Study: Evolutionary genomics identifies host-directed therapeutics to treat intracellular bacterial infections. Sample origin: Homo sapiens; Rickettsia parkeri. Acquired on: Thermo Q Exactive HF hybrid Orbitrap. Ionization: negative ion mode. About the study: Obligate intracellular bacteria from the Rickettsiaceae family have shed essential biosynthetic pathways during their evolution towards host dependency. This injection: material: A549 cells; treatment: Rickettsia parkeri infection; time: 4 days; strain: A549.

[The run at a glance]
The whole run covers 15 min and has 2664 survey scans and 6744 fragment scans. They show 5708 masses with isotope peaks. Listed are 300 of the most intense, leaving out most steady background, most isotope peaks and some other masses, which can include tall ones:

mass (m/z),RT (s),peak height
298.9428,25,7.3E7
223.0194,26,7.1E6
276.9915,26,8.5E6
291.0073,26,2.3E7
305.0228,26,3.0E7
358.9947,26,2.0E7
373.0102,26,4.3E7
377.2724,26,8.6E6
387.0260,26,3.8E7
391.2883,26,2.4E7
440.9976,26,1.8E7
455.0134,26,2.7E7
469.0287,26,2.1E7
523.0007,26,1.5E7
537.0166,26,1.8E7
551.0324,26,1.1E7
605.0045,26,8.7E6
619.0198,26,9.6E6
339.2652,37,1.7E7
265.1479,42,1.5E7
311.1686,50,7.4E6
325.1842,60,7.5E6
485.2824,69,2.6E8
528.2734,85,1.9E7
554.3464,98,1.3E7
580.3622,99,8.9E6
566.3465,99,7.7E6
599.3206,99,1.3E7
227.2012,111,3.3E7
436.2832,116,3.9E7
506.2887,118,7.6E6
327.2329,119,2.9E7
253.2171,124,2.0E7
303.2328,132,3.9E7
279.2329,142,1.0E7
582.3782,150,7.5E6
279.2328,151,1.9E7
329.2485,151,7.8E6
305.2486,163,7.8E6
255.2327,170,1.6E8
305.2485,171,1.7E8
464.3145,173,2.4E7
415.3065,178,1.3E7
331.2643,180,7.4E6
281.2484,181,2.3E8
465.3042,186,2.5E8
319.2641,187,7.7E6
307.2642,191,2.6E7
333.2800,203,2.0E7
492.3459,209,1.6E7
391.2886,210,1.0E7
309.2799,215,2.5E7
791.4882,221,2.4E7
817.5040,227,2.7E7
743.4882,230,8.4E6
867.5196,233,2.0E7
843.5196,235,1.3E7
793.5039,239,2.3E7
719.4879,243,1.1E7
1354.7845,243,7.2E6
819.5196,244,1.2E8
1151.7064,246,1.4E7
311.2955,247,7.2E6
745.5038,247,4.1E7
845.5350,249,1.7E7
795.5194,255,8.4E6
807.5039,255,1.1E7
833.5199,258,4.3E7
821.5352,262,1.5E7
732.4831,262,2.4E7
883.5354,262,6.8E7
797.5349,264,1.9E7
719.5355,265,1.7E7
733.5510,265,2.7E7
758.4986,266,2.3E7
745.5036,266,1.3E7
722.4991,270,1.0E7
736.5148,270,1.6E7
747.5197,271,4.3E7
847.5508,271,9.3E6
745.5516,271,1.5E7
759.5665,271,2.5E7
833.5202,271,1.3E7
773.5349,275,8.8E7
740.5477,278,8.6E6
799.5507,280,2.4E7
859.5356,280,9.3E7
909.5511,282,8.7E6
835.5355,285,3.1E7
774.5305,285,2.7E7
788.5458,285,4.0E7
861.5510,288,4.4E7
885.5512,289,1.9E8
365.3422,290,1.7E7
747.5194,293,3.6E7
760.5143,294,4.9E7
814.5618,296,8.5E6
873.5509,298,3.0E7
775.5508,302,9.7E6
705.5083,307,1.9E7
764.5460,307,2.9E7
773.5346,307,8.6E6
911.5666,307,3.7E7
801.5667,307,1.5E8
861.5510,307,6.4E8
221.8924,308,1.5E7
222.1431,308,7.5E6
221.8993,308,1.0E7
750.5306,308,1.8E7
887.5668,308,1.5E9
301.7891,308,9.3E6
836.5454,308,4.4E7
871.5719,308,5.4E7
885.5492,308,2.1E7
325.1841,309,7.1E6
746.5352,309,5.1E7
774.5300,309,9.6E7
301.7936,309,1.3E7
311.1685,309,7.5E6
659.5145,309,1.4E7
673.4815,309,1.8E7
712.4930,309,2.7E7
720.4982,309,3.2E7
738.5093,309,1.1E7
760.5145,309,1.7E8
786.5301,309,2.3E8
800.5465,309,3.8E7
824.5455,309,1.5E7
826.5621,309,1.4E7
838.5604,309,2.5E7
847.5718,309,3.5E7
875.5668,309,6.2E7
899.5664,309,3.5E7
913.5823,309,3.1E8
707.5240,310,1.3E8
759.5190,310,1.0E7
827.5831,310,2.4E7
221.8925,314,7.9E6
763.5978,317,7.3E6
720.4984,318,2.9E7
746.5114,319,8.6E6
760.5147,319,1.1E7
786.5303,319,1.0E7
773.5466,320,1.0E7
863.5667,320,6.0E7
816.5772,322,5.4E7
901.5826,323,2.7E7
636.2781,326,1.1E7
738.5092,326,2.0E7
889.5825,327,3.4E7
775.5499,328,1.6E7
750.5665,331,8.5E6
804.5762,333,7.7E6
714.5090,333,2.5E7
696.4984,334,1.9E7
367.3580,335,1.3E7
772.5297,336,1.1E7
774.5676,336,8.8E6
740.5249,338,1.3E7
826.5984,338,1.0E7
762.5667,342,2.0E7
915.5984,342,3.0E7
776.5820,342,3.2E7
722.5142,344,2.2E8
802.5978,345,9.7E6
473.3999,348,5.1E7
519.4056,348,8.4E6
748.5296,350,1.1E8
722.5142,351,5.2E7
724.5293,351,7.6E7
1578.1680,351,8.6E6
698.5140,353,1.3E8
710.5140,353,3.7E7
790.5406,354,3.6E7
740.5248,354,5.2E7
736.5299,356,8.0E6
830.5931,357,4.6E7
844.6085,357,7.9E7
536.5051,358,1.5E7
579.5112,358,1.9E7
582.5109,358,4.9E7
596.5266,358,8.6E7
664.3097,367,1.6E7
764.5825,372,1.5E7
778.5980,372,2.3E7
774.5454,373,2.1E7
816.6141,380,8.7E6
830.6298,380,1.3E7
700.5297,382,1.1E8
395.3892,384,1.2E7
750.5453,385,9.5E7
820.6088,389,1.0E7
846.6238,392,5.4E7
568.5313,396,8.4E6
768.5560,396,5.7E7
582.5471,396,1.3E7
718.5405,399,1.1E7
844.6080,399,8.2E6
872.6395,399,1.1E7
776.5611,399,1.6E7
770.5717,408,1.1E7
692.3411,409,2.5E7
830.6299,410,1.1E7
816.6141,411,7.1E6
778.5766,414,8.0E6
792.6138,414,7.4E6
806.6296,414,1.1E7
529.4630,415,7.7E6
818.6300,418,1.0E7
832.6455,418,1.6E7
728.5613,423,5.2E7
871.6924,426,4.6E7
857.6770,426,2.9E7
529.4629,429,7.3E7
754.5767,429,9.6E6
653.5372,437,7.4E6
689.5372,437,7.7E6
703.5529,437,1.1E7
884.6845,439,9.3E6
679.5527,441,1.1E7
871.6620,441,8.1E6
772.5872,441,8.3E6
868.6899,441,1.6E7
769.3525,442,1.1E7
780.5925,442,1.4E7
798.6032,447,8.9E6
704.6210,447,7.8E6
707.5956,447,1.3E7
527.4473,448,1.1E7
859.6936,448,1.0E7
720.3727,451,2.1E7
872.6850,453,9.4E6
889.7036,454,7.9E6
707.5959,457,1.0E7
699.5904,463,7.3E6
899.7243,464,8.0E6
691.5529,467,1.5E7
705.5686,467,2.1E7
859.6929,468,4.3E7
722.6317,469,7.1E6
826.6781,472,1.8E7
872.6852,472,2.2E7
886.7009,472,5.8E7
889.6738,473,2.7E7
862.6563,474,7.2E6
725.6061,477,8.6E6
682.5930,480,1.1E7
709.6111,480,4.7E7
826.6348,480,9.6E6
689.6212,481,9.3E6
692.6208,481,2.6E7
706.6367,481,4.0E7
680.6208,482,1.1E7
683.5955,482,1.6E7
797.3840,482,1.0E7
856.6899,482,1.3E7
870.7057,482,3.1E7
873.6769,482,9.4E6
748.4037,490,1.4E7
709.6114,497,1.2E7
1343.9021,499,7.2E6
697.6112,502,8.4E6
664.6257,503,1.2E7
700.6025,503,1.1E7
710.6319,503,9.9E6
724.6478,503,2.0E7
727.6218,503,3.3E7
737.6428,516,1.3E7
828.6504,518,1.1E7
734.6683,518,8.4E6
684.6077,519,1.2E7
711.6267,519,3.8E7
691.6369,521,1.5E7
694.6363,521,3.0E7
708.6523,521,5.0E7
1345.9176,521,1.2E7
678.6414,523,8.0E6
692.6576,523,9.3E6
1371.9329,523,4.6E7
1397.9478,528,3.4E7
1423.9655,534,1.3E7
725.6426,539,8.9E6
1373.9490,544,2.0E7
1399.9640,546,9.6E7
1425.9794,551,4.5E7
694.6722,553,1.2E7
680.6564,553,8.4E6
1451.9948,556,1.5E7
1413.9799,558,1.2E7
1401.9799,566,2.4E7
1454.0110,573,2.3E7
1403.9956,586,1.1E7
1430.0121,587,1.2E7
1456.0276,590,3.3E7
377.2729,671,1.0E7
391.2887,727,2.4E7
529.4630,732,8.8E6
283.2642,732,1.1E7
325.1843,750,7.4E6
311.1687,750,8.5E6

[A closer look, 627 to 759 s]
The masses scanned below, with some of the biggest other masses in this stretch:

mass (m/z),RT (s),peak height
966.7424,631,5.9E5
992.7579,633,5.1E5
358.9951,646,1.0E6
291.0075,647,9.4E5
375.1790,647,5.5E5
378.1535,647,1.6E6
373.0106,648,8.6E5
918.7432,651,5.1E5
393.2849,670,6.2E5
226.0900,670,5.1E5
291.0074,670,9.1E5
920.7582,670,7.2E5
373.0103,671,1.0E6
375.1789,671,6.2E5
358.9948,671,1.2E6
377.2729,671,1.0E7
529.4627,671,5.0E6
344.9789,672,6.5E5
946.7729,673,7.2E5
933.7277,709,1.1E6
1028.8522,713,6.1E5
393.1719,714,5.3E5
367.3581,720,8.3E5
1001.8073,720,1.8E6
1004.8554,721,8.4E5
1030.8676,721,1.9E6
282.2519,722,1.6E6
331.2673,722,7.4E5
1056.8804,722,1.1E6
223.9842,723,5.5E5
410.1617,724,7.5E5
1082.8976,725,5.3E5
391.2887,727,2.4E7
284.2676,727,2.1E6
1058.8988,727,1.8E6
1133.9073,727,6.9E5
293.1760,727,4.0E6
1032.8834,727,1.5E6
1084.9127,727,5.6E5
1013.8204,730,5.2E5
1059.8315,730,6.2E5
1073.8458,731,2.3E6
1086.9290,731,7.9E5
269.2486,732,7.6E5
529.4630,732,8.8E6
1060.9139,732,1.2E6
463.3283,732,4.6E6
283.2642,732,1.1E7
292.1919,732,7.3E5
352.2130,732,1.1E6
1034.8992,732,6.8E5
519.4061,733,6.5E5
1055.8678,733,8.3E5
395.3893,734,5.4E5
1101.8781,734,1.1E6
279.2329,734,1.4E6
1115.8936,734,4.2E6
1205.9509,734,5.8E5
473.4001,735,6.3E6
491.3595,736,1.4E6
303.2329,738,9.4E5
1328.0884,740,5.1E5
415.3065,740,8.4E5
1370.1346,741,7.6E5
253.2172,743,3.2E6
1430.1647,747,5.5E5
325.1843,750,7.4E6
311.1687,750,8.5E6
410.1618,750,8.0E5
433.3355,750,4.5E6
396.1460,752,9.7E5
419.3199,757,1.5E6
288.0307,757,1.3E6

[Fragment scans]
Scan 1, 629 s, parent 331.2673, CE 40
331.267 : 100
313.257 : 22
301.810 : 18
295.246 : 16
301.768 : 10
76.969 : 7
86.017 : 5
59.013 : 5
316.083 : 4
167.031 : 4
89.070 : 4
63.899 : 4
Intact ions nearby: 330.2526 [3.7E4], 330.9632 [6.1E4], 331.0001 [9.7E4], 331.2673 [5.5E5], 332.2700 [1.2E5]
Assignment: Neutral losses: H2O to 313.257, 2 H2O to 295.246. Formula: undetermined. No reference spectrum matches.

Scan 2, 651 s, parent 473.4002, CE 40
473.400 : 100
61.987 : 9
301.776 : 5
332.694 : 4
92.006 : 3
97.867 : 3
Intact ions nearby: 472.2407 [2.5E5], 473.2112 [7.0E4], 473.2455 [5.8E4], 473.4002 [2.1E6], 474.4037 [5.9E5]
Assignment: Ion formula probably C31H53O3-. This scan alone may not settle the call.

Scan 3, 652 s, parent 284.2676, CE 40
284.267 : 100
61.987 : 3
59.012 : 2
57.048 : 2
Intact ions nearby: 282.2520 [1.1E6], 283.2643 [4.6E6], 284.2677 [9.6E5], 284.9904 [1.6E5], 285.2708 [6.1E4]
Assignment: Ion formula probably C18H35O2-. The selected precursor is its M+1 isotope peak.

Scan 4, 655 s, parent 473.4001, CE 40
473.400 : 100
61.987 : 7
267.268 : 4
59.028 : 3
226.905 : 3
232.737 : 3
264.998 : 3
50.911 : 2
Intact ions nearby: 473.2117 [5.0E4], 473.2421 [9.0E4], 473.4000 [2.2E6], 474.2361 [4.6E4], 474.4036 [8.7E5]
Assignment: Ion formula probably C31H53O3-. This scan alone may not settle the call.

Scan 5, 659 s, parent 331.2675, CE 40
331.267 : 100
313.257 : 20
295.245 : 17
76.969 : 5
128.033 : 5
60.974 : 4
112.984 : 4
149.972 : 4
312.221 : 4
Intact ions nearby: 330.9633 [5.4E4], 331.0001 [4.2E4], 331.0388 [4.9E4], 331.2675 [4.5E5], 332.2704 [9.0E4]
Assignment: Neutral losses: H2O to 313.257, 2 H2O to 295.245. Candidate ion formulas, none certain: C19H39O2S- 0.59. Top candidate: [M-H]- of C19H40O2S. If C19H39O2S-: fragments: 313.257 C19H37OS-, 295.245 C19H35S-. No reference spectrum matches.

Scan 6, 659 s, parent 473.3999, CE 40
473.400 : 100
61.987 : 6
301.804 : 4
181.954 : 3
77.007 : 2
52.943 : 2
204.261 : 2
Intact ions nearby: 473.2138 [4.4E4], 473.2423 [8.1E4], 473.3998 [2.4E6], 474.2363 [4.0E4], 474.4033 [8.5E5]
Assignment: Ion formula probably C31H53O3-. This scan alone may not settle the call.

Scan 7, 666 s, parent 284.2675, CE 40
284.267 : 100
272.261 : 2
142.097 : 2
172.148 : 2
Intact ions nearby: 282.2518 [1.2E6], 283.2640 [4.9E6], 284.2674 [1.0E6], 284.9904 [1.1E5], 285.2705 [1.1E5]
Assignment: Ion formula probably C18H35O2-. The selected precursor is its M+1 isotope peak.

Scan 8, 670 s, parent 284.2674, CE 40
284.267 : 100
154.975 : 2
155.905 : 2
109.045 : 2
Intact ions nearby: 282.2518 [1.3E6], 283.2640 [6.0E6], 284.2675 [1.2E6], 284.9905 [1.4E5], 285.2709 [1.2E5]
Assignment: Ion formula probably C18H35O2-. The selected precursor is its M+1 isotope peak.

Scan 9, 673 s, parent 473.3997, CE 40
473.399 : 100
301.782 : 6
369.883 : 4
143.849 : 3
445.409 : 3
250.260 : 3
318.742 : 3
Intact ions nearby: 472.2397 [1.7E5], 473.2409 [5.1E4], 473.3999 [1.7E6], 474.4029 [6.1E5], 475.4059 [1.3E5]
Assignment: Ion formula probably C31H53O3-. This scan alone may not settle the call.

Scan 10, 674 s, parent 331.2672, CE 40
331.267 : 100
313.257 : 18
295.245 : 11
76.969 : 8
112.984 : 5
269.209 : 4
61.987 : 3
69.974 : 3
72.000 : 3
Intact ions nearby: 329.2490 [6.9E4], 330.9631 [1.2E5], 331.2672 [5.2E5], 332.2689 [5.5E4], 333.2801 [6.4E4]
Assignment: Neutral losses: H2O to 313.257, 2 H2O to 295.245. Formula: undetermined. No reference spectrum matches.

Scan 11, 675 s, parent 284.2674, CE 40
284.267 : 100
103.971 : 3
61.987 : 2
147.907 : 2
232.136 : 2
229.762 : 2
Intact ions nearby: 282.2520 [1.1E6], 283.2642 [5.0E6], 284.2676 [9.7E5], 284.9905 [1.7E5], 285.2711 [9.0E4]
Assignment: Ion formula probably C18H35O2-. The selected precursor is its M+1 isotope peak.

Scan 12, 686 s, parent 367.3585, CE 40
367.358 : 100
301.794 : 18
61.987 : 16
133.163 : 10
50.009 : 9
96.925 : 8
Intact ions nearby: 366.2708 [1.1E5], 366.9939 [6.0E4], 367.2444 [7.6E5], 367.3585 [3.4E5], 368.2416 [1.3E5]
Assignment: Ion formula probably C24H47O2-. The spectrum may be mixed.

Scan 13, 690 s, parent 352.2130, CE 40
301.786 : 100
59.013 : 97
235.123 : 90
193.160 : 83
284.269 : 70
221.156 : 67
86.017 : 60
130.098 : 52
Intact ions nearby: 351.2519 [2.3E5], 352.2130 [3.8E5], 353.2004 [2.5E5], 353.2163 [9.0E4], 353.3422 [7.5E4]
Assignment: Ion formula probably C19H30NO5-. This scan alone may not settle the call.

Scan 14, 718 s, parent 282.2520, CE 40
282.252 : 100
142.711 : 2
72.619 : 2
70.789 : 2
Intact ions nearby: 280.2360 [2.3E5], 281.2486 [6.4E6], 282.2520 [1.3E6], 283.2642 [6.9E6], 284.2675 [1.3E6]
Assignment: Ion formula probably C18H33O2-. The selected precursor is its M+1 isotope peak.

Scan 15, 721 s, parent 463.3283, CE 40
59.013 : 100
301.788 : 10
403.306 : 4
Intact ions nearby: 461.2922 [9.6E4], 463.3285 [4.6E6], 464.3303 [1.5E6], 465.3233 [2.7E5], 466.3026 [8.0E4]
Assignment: Ion formula probably C24H47O8-. This scan alone may not settle the call.

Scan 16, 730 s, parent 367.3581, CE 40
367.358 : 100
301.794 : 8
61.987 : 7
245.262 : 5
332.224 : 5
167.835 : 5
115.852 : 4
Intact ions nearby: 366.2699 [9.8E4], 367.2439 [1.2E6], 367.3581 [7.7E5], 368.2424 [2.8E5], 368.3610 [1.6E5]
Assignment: Ion formula probably C24H47O2-. This scan alone may not settle the call. The spectrum may be mixed.

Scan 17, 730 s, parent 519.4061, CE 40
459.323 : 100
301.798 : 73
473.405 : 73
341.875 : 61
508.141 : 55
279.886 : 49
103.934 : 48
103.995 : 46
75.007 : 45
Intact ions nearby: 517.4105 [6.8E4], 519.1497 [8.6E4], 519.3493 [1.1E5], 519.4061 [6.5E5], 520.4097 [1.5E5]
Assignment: Ion formula probably C32H55O5-. This scan alone may not settle the call. Much of the strong signal is not assigned to this ion.

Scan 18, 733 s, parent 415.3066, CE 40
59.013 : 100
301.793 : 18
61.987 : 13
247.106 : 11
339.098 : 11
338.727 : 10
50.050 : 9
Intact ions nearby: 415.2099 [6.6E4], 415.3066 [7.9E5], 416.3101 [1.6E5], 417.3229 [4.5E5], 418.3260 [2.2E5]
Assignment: Ion formula probably C23H43O6-. This scan alone may not settle the call.

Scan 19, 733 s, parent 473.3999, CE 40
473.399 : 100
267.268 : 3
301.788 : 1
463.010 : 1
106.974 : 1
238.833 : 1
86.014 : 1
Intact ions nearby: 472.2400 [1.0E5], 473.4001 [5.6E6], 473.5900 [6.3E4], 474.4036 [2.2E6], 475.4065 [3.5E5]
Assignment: Ion formula probably C31H53O3-. This scan alone may not settle the call.

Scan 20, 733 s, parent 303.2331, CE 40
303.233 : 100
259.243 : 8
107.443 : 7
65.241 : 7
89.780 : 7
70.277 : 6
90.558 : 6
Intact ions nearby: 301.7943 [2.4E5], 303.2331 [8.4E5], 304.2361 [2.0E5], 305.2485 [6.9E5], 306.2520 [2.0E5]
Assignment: The ion is C20H31O2-. This scan alone may not settle the call.

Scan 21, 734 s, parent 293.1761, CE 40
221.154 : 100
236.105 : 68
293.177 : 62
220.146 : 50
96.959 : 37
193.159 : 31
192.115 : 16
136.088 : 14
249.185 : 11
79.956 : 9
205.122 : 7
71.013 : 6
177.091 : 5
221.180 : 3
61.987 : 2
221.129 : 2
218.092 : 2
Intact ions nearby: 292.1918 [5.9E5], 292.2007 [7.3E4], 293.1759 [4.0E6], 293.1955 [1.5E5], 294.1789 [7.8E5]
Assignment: Neutral losses: CO2 to 249.185. Candidate ion formulas, none certain: C17H25O4- 0.91. If C17H25O4-: fragments: 249.185 C16H25O2-, 221.154 C14H21O2-, 205.122 C13H17O2-, 193.159 C13H21O-, 177.091 C11H13O2-. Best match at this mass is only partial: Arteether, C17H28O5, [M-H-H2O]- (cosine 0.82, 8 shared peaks).

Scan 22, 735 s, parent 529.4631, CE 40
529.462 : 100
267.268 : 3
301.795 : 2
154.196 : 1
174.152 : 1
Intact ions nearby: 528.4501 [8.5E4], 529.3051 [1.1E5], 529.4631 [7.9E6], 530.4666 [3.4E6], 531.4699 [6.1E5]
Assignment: Ion formula probably C35H61O3-. This scan alone may not settle the call.

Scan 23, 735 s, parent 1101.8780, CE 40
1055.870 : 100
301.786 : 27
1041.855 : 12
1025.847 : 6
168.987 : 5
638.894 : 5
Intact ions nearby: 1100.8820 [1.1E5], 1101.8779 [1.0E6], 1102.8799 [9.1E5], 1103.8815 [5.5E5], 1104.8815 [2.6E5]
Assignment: Neutral losses: CH2O2 to 1055.870, C2H4O2 to 1041.855. Formula: undetermined. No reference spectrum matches.

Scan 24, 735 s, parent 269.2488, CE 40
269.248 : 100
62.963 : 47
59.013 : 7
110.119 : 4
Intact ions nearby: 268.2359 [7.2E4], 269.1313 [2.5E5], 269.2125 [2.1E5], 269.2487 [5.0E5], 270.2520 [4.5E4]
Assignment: Ion formula probably C17H33O2-.

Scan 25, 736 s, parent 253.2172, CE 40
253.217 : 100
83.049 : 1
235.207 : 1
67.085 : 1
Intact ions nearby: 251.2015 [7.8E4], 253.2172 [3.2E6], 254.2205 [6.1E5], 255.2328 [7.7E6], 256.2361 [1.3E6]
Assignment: Ion formula probably C16H29O2-. This scan alone may not settle the call.

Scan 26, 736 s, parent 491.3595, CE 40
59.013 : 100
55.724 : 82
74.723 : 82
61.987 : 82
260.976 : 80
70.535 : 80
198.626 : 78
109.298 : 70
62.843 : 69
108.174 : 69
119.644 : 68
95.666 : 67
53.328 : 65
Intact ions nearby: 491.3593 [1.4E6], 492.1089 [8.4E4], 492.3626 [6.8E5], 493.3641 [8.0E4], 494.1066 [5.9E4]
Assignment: Ion formula probably C26H51O8-. Much of the strong signal is not assigned to this ion.

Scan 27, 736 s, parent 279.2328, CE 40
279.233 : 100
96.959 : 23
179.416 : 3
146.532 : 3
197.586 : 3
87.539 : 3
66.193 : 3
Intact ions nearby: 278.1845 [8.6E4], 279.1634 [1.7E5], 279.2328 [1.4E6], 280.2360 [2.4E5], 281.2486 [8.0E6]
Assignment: The ion is C18H31O2-. This scan alone may not settle the call.

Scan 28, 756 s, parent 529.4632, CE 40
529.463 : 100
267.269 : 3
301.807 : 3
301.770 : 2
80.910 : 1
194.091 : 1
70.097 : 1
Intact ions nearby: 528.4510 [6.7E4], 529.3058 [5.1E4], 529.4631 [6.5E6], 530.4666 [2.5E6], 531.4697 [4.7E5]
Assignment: Likely formula C35H62O3 ([M-H]-, ion C35H61O3-).

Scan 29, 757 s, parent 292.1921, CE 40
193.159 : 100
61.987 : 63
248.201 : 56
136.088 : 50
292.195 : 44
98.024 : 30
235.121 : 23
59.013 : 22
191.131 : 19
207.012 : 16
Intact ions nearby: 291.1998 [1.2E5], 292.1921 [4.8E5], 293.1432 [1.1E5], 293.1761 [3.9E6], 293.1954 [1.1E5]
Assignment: Neutral losses: CO2 to 248.201. Formula: undetermined. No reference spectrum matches.

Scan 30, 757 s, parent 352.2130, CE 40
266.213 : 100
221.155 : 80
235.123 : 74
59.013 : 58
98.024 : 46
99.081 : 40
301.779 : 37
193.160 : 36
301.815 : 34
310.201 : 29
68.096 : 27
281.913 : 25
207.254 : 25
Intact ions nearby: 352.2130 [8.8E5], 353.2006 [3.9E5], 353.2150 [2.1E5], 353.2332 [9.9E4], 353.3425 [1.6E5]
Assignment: Neutral losses: C2H2O to 310.201, C3H2O3 to 266.213. Formula: undetermined. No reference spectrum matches.

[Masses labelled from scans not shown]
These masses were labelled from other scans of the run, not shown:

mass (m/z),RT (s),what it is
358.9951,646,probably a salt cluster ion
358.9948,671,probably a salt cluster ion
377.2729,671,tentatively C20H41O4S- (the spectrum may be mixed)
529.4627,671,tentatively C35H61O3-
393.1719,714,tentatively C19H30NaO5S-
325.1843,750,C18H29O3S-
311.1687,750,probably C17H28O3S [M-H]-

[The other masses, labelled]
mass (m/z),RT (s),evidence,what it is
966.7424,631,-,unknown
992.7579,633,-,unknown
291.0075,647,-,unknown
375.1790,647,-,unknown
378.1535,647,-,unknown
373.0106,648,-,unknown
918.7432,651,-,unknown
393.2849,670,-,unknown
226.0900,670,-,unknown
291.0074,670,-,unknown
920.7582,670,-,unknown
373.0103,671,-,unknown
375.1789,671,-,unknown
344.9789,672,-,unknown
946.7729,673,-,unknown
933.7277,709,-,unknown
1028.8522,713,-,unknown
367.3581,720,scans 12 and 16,tentatively C24H47O2- (the spectrum may be mixed)
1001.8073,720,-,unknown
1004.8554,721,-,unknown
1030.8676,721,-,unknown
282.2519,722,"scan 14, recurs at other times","perhaps an isotope peak of C18H33O2- (perhaps background, or a peak's tail)"
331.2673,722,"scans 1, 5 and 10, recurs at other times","unknown (perhaps background, or a peak's tail)"
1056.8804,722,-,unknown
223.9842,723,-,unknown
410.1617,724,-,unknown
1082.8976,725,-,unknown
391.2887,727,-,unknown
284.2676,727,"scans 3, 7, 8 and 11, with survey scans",probably an isotope peak of 283.2642
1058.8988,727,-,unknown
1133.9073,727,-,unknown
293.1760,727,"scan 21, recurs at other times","unknown (perhaps background, or a peak's tail)"
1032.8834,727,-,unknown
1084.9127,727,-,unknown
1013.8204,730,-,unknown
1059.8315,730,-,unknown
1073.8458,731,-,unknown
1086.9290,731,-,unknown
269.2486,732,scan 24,tentatively C17H33O2-
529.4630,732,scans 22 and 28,probably C35H62O3 [M-H]-
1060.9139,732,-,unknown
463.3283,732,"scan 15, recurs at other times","tentatively C24H47O8- (perhaps background, or a peak's tail)"
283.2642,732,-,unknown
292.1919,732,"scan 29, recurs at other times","unknown (perhaps background, or a peak's tail)"
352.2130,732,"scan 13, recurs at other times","tentatively C19H30NO5- (perhaps background, or a peak's tail)"
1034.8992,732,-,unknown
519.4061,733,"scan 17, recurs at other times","tentatively C32H55O5- (the spectrum may be mixed) (perhaps background, or a peak's tail)"
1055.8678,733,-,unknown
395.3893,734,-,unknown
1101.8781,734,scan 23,unknown
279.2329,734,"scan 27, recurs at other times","probably C18H31O2- (perhaps background, or a peak's tail)"
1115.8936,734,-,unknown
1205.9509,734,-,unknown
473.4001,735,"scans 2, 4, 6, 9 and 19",tentatively C31H53O3-
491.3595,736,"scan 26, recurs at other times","tentatively C26H51O8- (the spectrum may be mixed) (perhaps background, or a peak's tail)"
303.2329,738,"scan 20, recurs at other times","probably C20H31O2- (perhaps background, or a peak's tail)"
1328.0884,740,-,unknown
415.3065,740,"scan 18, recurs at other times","tentatively C23H43O6- (perhaps background, or a peak's tail)"
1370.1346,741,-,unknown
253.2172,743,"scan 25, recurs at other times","tentatively C16H29O2- (perhaps background, or a peak's tail)"
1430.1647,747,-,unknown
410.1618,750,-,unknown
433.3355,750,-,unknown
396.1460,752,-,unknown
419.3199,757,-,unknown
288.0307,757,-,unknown